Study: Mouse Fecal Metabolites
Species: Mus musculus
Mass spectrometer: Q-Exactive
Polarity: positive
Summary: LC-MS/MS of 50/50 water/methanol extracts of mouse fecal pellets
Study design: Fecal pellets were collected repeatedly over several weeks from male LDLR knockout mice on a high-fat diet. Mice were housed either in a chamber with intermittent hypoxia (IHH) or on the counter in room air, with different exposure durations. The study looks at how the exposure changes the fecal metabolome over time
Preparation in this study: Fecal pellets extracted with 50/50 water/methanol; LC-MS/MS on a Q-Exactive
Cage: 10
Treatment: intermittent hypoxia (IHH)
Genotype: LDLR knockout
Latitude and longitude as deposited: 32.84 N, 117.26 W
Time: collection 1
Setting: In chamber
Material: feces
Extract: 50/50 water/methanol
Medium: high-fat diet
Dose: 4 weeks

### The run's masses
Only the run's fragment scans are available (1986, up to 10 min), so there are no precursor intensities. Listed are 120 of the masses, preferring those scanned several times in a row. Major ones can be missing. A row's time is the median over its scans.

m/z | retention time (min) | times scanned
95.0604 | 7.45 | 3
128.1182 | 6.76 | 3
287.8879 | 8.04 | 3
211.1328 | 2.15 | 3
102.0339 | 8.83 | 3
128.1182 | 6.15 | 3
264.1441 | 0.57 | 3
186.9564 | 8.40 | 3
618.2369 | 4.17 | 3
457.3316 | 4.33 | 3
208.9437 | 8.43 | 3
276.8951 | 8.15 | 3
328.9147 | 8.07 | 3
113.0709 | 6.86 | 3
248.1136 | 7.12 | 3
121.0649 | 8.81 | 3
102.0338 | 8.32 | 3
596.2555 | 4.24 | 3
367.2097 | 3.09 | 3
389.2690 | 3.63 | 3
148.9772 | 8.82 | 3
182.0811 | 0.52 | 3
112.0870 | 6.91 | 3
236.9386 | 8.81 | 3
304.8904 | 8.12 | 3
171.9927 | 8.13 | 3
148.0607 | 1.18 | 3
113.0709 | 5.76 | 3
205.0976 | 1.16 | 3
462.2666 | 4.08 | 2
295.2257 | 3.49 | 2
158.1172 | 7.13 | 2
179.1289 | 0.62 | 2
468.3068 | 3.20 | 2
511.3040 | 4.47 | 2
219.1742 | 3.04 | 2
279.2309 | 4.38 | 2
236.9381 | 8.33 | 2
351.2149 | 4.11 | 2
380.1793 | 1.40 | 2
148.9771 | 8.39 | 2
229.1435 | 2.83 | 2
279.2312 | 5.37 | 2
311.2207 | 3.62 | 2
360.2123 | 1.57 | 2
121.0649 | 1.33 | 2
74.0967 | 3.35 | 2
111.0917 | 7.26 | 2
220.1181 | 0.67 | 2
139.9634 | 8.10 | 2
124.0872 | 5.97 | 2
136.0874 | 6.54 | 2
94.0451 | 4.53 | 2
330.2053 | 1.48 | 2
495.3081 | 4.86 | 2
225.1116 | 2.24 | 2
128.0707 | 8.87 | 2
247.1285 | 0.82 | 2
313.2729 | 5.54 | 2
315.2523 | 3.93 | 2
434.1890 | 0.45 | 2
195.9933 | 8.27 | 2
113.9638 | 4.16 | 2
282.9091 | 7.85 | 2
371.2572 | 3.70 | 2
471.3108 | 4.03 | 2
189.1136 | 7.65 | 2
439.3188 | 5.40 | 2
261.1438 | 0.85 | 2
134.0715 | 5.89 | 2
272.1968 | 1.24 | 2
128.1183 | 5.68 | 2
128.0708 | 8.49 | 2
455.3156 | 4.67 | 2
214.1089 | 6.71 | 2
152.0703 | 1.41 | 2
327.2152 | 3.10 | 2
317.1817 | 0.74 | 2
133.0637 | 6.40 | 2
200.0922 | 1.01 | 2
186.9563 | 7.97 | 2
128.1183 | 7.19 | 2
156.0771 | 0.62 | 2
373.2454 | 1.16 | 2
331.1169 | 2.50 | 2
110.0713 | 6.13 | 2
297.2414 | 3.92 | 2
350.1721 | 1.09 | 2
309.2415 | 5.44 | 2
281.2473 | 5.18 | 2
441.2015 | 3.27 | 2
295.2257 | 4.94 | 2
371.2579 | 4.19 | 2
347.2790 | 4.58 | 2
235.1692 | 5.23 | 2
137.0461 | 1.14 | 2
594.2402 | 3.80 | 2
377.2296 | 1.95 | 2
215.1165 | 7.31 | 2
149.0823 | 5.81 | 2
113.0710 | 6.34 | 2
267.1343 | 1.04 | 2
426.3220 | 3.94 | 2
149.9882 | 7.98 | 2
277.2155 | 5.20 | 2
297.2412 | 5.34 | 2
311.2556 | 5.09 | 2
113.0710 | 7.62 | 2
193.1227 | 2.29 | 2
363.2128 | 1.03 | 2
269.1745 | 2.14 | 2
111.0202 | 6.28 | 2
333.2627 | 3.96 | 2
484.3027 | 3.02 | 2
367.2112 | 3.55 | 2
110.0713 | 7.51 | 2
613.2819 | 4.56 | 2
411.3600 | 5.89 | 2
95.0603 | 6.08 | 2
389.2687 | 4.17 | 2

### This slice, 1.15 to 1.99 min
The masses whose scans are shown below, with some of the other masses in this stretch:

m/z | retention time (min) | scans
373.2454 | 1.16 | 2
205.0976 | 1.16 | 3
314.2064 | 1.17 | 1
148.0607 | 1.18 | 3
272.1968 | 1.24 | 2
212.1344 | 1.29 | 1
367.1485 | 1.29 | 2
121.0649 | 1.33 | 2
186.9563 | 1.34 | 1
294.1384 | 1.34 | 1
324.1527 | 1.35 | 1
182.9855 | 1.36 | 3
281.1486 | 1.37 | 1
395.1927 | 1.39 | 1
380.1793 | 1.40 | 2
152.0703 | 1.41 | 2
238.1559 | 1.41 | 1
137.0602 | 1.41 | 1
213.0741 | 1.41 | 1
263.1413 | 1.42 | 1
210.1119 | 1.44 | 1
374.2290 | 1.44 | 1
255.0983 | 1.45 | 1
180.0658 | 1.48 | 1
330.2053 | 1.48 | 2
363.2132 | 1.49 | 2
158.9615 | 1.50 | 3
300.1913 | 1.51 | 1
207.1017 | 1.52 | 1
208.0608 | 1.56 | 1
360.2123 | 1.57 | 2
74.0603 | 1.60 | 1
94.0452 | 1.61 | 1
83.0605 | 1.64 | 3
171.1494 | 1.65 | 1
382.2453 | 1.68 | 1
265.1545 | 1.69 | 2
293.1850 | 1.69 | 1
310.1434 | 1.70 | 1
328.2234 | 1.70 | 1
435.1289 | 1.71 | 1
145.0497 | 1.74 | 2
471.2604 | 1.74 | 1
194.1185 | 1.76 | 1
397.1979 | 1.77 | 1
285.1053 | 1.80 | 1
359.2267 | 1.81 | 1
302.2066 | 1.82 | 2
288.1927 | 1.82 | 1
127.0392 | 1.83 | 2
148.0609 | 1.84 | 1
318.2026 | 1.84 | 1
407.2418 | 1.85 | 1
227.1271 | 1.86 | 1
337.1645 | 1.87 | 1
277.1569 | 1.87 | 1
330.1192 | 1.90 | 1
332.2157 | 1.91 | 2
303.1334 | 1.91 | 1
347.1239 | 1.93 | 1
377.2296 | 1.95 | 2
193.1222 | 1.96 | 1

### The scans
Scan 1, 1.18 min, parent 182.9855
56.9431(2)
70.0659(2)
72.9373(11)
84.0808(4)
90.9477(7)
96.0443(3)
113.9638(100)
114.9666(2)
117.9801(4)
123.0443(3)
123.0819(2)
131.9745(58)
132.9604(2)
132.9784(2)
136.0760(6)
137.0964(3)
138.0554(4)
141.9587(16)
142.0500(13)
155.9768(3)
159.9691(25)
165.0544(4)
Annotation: Likely inorganic or metal-containing ion.

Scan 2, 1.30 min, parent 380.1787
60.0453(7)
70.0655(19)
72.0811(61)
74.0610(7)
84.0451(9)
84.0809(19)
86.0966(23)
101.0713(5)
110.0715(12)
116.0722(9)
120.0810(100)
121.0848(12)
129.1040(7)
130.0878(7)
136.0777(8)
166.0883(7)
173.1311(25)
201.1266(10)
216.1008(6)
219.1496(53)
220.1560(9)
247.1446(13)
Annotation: [M+H]+ of C18H25N3O6; probably Val-Phe-Asp, CC(C)C(N)C(=O)NC(Cc1ccccc1)C(=O)NC(CC(=O)O)C(=O)O or a near isomer. Class: Polypeptides.
Fragment ions:
60.0453 C2H6NO+
70.0655 C4H8N+
72.0811 C4H10N+
74.0610 C3H8NO+
84.0451 C4H6NO+
84.0809 C5H10N+
86.0966 C5H12N+
101.0713 C4H9N2O+
110.0715 C5H8N3+
120.0810 C8H10N+
173.1311 C13H17+
201.1266 C14H17O+
216.1008 C13H14NO2+
219.1496 C13H19N2O+
220.1560 C10H22NO4+
247.1446 C14H19N2O2+

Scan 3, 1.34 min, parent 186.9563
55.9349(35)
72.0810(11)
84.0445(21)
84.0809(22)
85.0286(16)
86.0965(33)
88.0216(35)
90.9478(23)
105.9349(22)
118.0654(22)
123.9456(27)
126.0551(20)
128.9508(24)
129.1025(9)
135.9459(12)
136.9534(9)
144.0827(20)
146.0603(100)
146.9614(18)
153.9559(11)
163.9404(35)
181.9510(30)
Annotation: Reads as iron adduct ion (FeC4H5NO4+).

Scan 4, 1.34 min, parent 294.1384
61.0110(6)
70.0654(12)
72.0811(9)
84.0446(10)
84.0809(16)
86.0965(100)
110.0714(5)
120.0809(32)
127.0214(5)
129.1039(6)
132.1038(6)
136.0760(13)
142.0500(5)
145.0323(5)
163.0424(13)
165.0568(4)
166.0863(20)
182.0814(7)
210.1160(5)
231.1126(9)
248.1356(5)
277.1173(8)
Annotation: Small ions: 120.0809 C8H10N+, 86.0965 C5H12N+, 84.0809 C5H10N+, 84.0446 C4H6NO+, 72.0811 C4H10N+, 70.0654 C4H8N+. Ranked ion formulas (unconfirmed): C12H24NO5S+, score 0.47.

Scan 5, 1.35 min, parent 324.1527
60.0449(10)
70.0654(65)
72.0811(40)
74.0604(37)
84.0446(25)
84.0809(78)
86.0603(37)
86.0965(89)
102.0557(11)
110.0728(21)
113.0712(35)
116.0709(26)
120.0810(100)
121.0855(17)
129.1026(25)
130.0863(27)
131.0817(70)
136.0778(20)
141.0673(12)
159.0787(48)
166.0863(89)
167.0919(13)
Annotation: Ion C15H22N3O5+, likely [M+H]+ of C15H21N3O5; structure open. A better scan would help confirm this.
Fragment ions:
60.0449 C2H6NO+
70.0654 C4H8N+
72.0811 C4H10N+
74.0604 C3H8NO+
84.0446 C4H6NO+
84.0809 C5H10N+
86.0603 C4H8NO+
86.0965 C5H12N+
102.0557 C4H8NO2+
113.0712 C5H9N2O+
116.0709 C5H10NO2+
120.0810 C8H10N+
129.1026 C6H13N2O+
130.0863 C6H12NO2+
131.0817 C5H11N2O2+
141.0673 C6H9N2O2+
166.0863 C9H12NO2+

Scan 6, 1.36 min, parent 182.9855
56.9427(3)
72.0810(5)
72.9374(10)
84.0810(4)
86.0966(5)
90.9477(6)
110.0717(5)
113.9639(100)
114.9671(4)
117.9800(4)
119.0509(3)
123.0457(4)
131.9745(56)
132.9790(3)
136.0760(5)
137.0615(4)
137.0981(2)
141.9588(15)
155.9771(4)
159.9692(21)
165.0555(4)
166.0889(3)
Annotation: Likely inorganic or metal-containing ion.

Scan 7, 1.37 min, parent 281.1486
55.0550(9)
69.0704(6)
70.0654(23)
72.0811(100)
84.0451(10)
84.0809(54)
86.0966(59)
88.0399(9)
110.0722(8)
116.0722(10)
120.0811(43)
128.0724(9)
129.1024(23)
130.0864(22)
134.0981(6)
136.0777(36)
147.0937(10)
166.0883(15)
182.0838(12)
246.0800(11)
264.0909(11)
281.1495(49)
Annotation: [M+H]+ of C14H20N2O4; probably Val-Tyr, CC(C)C(N)C(=O)NC(Cc1ccc(O)cc1)C(=O)O or a near isomer. Class: Carboxylic acids and derivatives.
Fragment ions:
55.0550 C4H7+
69.0704 C5H9+
70.0654 C4H8N+
72.0811 C4H10N+
84.0451 C4H6NO+
84.0809 C5H10N+
86.0966 C5H12N+
88.0399 C3H6NO2+
120.0811 C8H10N+
129.1024 C6H13N2O+
130.0864 C6H12NO2+
281.1495 precursor
Candidates for C14H20N2O4 [M+H]+, with the chance of each:
Val-Tyr, CC(C)C(N)C(=O)NC(Cc1ccc(O)cc1)C(=O)O: 0.43
not listed: 0.57

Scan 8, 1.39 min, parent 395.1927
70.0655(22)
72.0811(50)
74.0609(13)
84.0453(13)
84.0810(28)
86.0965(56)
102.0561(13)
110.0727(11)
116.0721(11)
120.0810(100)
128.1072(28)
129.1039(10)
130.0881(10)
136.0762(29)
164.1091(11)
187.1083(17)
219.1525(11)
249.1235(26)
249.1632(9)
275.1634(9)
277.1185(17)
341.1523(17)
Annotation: Ion C18H27N4O6+, likely [M+H]+ of C18H26N4O6; structure open.
Fragment ions:
70.0655 C4H8N+
72.0811 C4H10N+
74.0609 C3H8NO+
84.0453 C4H6NO+
84.0810 C5H10N+
86.0965 C5H12N+
102.0561 C4H8NO2+
120.0810 C8H10N+
128.1072 C7H14NO+
136.0762 C8H10NO+
187.1083 C8H15N2O3+
249.1235 C13H17N2O3+
277.1185 C14H17N2O4+

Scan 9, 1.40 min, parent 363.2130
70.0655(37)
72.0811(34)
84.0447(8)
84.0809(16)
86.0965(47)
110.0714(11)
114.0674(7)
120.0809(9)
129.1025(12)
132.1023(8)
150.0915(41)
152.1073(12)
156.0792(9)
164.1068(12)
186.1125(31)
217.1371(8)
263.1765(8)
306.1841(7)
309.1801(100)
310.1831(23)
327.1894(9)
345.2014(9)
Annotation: Ion C16H31N2O7+, likely [M+H]+ of C16H30N2O7; structure open. Class: Carboxylic acids and derivatives.
Fragment ions:
70.0655 C4H8N+
72.0811 C4H10N+
84.0447 C4H6NO+
84.0809 C5H10N+
86.0965 C5H12N+
120.0809 C8H10N+
129.1025 C6H13N2O+
132.1023 C6H14NO2+
150.0915 C9H12NO+
152.1073 C9H14NO+
164.1068 C10H14NO+
186.1125 C9H16NO3+
263.1765 C15H23N2O2+
309.1801 C16H25N2O4+
327.1894 C16H27N2O5+
345.2014 C16H29N2O6+

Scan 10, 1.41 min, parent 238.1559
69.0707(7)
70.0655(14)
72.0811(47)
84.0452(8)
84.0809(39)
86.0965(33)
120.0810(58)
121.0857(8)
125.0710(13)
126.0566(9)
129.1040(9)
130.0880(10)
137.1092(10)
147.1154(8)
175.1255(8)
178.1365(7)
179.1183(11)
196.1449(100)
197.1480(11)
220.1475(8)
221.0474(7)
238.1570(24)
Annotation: Ion C12H20N3O2+, likely [M+H]+ of C12H19N3O2; structure open.
Fragment ions:
69.0707 C5H9+
70.0655 C4H8N+
72.0811 C4H10N+
84.0452 C4H6NO+
84.0809 C5H10N+
86.0965 C5H12N+
120.0810 C8H10N+
125.0710 C6H9N2O+
179.1183 C10H15N2O+
196.1449 C10H18N3O+
238.1570 precursor

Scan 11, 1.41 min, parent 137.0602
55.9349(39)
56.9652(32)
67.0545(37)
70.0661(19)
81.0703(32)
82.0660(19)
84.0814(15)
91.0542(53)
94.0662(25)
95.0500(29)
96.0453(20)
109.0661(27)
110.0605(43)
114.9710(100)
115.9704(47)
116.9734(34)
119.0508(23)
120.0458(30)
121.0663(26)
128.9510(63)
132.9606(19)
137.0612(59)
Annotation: Mass differences fit H2O to 119.0508, CO to 109.0661, C2H2O to 95.0500, CH2O2 to 91.0542. Small ions: 109.0661 C7H9O+, 96.0453 C5H6NO+, 95.0500 C6H7O+, 91.0542 C7H7+, 81.0703 C6H9+, 67.0545 C5H7+.

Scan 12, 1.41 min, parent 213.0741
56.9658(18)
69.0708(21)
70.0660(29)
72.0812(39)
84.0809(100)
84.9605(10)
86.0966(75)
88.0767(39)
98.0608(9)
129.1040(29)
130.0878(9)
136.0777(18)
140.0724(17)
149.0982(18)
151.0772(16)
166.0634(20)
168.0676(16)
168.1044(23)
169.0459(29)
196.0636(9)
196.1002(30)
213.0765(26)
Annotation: Small ions: 70.0660 C4H8N+, 69.0708 C5H9+.

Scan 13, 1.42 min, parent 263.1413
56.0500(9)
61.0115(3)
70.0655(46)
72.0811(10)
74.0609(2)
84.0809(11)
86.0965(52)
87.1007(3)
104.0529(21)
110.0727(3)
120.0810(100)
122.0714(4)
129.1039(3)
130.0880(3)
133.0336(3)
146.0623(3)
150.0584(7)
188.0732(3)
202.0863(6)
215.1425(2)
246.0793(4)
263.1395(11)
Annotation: Tentatively Prolylyphenylalanine, O=C(O)C(Cc1ccccc1)NC(=O)C1CCCN1 or a related isomer (C14H18N2O3, [M+H]+). Class: Carboxylic acids and derivatives.
Fragment ions:
56.0500 C3H6N+
70.0655 C4H8N+
72.0811 C4H10N+
84.0809 C5H10N+
86.0965 C5H12N+
120.0810 C8H10N+
202.0863 C12H12NO2+
263.1395 precursor

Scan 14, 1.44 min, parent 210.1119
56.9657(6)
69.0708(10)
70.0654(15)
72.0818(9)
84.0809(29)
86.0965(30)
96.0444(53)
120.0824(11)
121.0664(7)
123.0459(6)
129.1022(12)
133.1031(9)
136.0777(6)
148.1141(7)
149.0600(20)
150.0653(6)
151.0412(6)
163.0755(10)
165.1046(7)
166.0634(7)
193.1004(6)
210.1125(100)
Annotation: Ion formula C11H16NO3+; adduct and structure open. A better scan would help confirm this.
Fragment ions:
69.0708 C5H9+
70.0654 C4H8N+
72.0818 C4H10N+
84.0809 C5H10N+
86.0965 C5H12N+
96.0444 C5H6NO+
149.0600 C9H9O2+
163.0755 C10H11O2+
210.1125 precursor

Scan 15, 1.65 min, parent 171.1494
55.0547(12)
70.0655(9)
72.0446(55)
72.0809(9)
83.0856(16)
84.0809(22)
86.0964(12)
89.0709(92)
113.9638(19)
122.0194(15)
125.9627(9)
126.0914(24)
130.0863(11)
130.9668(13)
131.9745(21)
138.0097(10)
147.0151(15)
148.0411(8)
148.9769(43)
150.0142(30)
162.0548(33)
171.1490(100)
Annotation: Ion C9H19N2O+, likely [M+H]+ of C9H18N2O; structure open.
Fragment ions:
55.0547 C4H7+
70.0655 C4H8N+
72.0446 C3H6NO+
72.0809 C4H10N+
83.0856 C6H11+
84.0809 C5H10N+
86.0964 C5H12N+
89.0709 C3H9N2O+
126.0914 C7H12NO+
171.1490 precursor

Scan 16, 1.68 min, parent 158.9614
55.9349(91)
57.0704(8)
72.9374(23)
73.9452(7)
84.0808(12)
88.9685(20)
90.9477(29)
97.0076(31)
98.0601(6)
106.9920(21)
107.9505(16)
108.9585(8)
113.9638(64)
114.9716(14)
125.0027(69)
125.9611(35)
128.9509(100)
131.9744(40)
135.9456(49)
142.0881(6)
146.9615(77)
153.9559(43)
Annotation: Likely salt cluster ion.

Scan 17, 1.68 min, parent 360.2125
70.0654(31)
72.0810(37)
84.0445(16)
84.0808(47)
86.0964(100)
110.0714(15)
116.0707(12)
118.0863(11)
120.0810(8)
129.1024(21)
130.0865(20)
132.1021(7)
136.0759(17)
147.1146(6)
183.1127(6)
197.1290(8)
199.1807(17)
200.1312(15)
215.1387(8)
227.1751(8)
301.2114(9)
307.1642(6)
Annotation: Tentatively Glu-Ile-Val, CCC(C)C(NC(=O)C(N)CCC(=O)O)C(=O)NC(C(=O)O)C(C)C or a related isomer (C16H29N3O6, [M+H]+). A better scan would help confirm this.
Fragment ions:
70.0654 C4H8N+
72.0810 C4H10N+
84.0445 C4H6NO+
84.0808 C5H10N+
86.0964 C5H12N+
110.0714 C5H8N3+
116.0707 C5H10NO2+
118.0863 C5H12NO2+
120.0810 C8H10N+
129.1024 C6H13N2O+
130.0865 C6H12NO2+
132.1021 C6H14NO2+
136.0759 C8H10NO+
183.1127 C9H15N2O2+
197.1290 C10H17N2O2+
199.1807 C11H23N2O+
215.1387 C10H19N2O3+
227.1751 C12H23N2O2+
301.2114 C15H29N2O4+
307.1642 C16H23N2O4+
Candidates for C16H29N3O6 [M+H]+, with the chance of each:
Glu-Ile-Val, CCC(C)C(NC(=O)C(N)CCC(=O)O)C(=O)NC(C(=O)O)C(C)C: 0.31
Glu-Leu-Val, CC(C)CC(NC(=O)C(N)CCC(=O)O)C(=O)NC(C(=O)O)C(C)C: 0.08
not listed: 0.61

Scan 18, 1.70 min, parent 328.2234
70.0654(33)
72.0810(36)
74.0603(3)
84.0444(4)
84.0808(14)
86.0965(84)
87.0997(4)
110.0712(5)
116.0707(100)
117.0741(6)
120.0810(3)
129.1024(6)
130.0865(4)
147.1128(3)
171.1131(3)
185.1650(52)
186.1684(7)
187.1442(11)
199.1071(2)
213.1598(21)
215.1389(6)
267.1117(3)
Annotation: Ion C16H30N3O4+, likely [M+H]+ of C16H29N3O4; structure open. Class: Carboxylic acids and derivatives.
Fragment ions:
70.0654 C4H8N+
72.0810 C4H10N+
84.0808 C5H10N+
86.0965 C5H12N+
110.0712 C5H8N3+
116.0707 C5H10NO2+
129.1024 C6H13N2O+
185.1650 C10H21N2O+
187.1442 C9H19N2O2+
213.1598 C11H21N2O2+
215.1389 C10H19N2O3+
Candidates for C16H29N3O4 [M+H]+, with the chance of each:
Ile-Val-Pro, CCC(C)C(N)C(=O)NC(C(=O)N1CCCC1C(=O)O)C(C)C: 0.10
Val-Ile-Pro, CCC(C)C(NC(=O)C(N)C(C)C)C(=O)N1CCCC1C(=O)O: 0.08
Leu-Val-Pro, CC(C)CC(N)C(=O)NC(C(=O)N1CCCC1C(=O)O)C(C)C: 0.06
Val-Leu-Pro, CC(C)CC(NC(=O)C(N)C(C)C)C(=O)N1CCCC1C(=O)O: 0.04
not listed: 0.72

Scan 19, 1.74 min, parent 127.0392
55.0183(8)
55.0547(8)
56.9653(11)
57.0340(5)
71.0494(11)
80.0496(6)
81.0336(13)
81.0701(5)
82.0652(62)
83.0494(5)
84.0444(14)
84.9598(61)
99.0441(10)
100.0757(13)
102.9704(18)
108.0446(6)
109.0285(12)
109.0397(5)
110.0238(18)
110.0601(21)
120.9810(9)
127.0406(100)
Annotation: Mass differences fit H2O to 109.0285, CO to 99.0441, CH2O2 to 81.0336. Small ions: 57.0340 C3H5O+, 55.0547 C4H7+, 55.0183 C3H3O+.

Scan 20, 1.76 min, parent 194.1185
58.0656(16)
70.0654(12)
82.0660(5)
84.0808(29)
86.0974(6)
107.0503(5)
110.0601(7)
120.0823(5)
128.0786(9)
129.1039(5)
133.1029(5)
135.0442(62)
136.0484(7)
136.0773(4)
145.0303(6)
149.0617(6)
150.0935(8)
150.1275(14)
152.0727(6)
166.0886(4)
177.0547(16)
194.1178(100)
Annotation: Ion C11H16NO2+, likely [M+H]+ of C11H15NO2; structure open.
Fragment ions:
58.0656 C3H8N+
70.0654 C4H8N+
82.0660 C5H8N+
84.0808 C5H10N+
86.0974 C5H12N+
107.0503 C7H7O+
110.0601 C6H8NO+
135.0442 C8H7O2+
150.1275 C10H16N+
194.1178 precursor

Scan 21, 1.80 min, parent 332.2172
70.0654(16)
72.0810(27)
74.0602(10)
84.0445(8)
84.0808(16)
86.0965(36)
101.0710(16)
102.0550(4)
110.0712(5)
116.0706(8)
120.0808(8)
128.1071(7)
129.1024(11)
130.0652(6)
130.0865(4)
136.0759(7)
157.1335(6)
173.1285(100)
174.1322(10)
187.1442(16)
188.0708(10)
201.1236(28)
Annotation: Ion C15H30N3O5+, likely [M+H]+ of C15H29N3O5; structure open.
Fragment ions:
70.0654 C4H8N+
72.0810 C4H10N+
74.0602 C3H8NO+
84.0445 C4H6NO+
84.0808 C5H10N+
86.0965 C5H12N+
101.0710 C4H9N2O+
102.0550 C4H8NO2+
110.0712 C5H8N3+
116.0706 C5H10NO2+
120.0808 C8H10N+
128.1071 C7H14NO+
129.1024 C6H13N2O+
130.0652 C9H8N+
130.0865 C6H12NO2+
136.0759 C8H10NO+
157.1335 C8H17N2O+
173.1285 C8H17N2O2+
187.1442 C9H19N2O2+
201.1236 C9H17N2O3+
Candidates for C15H29N3O5 [M+H]+, with the chance of each:
Thr-Val-Leu, CC(C)CC(NC(=O)C(NC(=O)C(N)C(C)O)C(C)C)C(=O)O: 0.20
Thr-Val-Ile, CCC(C)C(NC(=O)C(NC(=O)C(N)C(C)O)C(C)C)C(=O)O: 0.14
not listed: 0.66

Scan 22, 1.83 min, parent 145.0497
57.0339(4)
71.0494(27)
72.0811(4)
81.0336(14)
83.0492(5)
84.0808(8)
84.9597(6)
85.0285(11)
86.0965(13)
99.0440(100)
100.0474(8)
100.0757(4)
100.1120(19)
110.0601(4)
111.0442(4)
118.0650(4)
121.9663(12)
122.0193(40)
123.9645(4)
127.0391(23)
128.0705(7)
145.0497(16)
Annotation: Mass differences fit H2O to 127.0391, CH2O2 to 99.0440, CH2O2 + H2O to 81.0336, C2H2O3 to 71.0494. Small ions: 85.0285 C4H5O2+.

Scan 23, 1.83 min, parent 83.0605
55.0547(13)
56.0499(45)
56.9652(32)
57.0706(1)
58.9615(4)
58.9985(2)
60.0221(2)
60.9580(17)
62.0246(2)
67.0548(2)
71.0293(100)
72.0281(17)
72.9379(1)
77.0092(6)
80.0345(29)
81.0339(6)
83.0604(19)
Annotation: Mass differences fit HCN to 56.0499. Small ions: 56.0499 C3H6N+, 55.0547 C4H7+.

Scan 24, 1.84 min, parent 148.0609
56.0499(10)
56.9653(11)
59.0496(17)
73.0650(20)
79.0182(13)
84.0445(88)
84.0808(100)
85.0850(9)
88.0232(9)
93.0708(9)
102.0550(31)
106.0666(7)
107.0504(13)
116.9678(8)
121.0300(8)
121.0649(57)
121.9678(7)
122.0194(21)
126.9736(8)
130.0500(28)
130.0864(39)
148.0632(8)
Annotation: Ion formula C5H10NO4+; adduct and structure open.

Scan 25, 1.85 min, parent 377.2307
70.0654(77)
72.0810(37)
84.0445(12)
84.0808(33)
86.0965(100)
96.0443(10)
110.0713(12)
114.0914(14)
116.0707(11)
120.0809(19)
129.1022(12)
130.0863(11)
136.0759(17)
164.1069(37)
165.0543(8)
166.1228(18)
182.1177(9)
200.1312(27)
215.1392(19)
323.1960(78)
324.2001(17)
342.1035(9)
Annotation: Ion C17H33N2O7+, likely [M+H]+ of C17H32N2O7; structure open. A better scan would help confirm this.
Fragment ions:
70.0654 C4H8N+
72.0810 C4H10N+
84.0445 C4H6NO+
84.0808 C5H10N+
86.0965 C5H12N+
96.0443 C5H6NO+
114.0914 C6H12NO+
116.0707 C5H10NO2+
120.0809 C8H10N+
129.1022 C6H13N2O+
130.0863 C6H12NO2+
136.0759 C8H10NO+
164.1069 C10H14NO+
165.0543 C9H9O3+
166.1228 C10H16NO+
182.1177 C10H16NO2+
215.1392 C10H19N2O3+
323.1960 C17H27N2O4+

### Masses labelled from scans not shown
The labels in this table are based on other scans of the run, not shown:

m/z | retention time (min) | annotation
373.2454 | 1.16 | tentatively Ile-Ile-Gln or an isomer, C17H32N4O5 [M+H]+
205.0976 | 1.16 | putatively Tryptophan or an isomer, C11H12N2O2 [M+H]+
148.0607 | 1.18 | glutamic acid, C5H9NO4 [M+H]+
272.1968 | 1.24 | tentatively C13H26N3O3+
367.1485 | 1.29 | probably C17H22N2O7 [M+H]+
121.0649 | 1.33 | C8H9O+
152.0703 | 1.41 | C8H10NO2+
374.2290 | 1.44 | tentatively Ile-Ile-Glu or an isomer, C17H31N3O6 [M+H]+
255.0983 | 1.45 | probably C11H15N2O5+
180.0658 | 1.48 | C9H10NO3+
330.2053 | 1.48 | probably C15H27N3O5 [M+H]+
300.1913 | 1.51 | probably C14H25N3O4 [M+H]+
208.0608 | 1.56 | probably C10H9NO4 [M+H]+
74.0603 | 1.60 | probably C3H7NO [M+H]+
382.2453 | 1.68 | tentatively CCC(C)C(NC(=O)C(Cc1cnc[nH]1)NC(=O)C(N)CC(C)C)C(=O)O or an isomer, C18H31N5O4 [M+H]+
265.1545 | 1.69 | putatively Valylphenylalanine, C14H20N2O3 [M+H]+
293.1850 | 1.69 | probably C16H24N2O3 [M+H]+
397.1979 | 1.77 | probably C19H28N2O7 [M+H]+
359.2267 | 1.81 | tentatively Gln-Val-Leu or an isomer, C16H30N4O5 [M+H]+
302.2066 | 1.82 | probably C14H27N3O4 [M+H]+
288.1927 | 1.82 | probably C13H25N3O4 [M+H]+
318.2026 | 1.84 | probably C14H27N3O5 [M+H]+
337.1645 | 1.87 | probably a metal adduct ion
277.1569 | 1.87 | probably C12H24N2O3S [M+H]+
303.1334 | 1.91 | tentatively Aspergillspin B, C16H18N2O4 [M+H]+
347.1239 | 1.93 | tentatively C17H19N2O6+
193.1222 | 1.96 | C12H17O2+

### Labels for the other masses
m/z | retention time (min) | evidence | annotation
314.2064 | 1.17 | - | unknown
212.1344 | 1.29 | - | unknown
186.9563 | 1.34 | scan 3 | probably an iron adduct ion
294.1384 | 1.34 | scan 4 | unknown
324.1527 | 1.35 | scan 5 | probably C15H21N3O5 [M+H]+
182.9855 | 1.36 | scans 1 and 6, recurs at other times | probably an inorganic or metal-containing ion (perhaps background, or a peak's tail)
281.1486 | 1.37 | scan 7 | likely Val-Tyr or an isomer, C14H20N2O4 [M+H]+
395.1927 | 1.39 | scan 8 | probably C18H26N4O6 [M+H]+
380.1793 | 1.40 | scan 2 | likely Val-Phe-Asp or an isomer, C18H25N3O6 [M+H]+
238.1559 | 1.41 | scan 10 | probably C12H19N3O2 [M+H]+
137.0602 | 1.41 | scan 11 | unknown
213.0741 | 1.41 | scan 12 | unknown
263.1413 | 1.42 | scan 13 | tentatively Prolylyphenylalanine or an isomer, C14H18N2O3 [M+H]+
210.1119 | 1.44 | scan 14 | probably C11H16NO3+
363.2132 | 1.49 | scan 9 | probably C16H30N2O7 [M+H]+
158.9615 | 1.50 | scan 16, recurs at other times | probably a salt cluster ion (perhaps background, or a peak's tail)
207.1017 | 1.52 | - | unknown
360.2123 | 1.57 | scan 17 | tentatively Glu-Ile-Val or an isomer, C16H29N3O6 [M+H]+
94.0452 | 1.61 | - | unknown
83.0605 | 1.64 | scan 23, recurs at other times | unknown (perhaps background, or a peak's tail)
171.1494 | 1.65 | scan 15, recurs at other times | probably C9H18N2O [M+H]+ (perhaps background, or a peak's tail)
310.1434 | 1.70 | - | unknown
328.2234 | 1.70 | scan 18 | probably C16H29N3O4 [M+H]+
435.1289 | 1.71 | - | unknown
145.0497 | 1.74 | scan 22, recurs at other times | unknown (perhaps background, or a peak's tail)
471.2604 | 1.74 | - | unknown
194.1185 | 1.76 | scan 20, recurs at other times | probably C11H15NO2 [M+H]+ (perhaps background, or a peak's tail)
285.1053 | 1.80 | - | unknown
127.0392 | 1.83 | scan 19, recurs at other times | unknown (perhaps background, or a peak's tail)
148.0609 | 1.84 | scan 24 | probably C5H10NO4+
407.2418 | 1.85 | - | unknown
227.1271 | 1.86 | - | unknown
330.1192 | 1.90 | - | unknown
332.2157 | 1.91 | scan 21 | probably C15H29N3O5 [M+H]+
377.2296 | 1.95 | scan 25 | probably C17H32N2O7 [M+H]+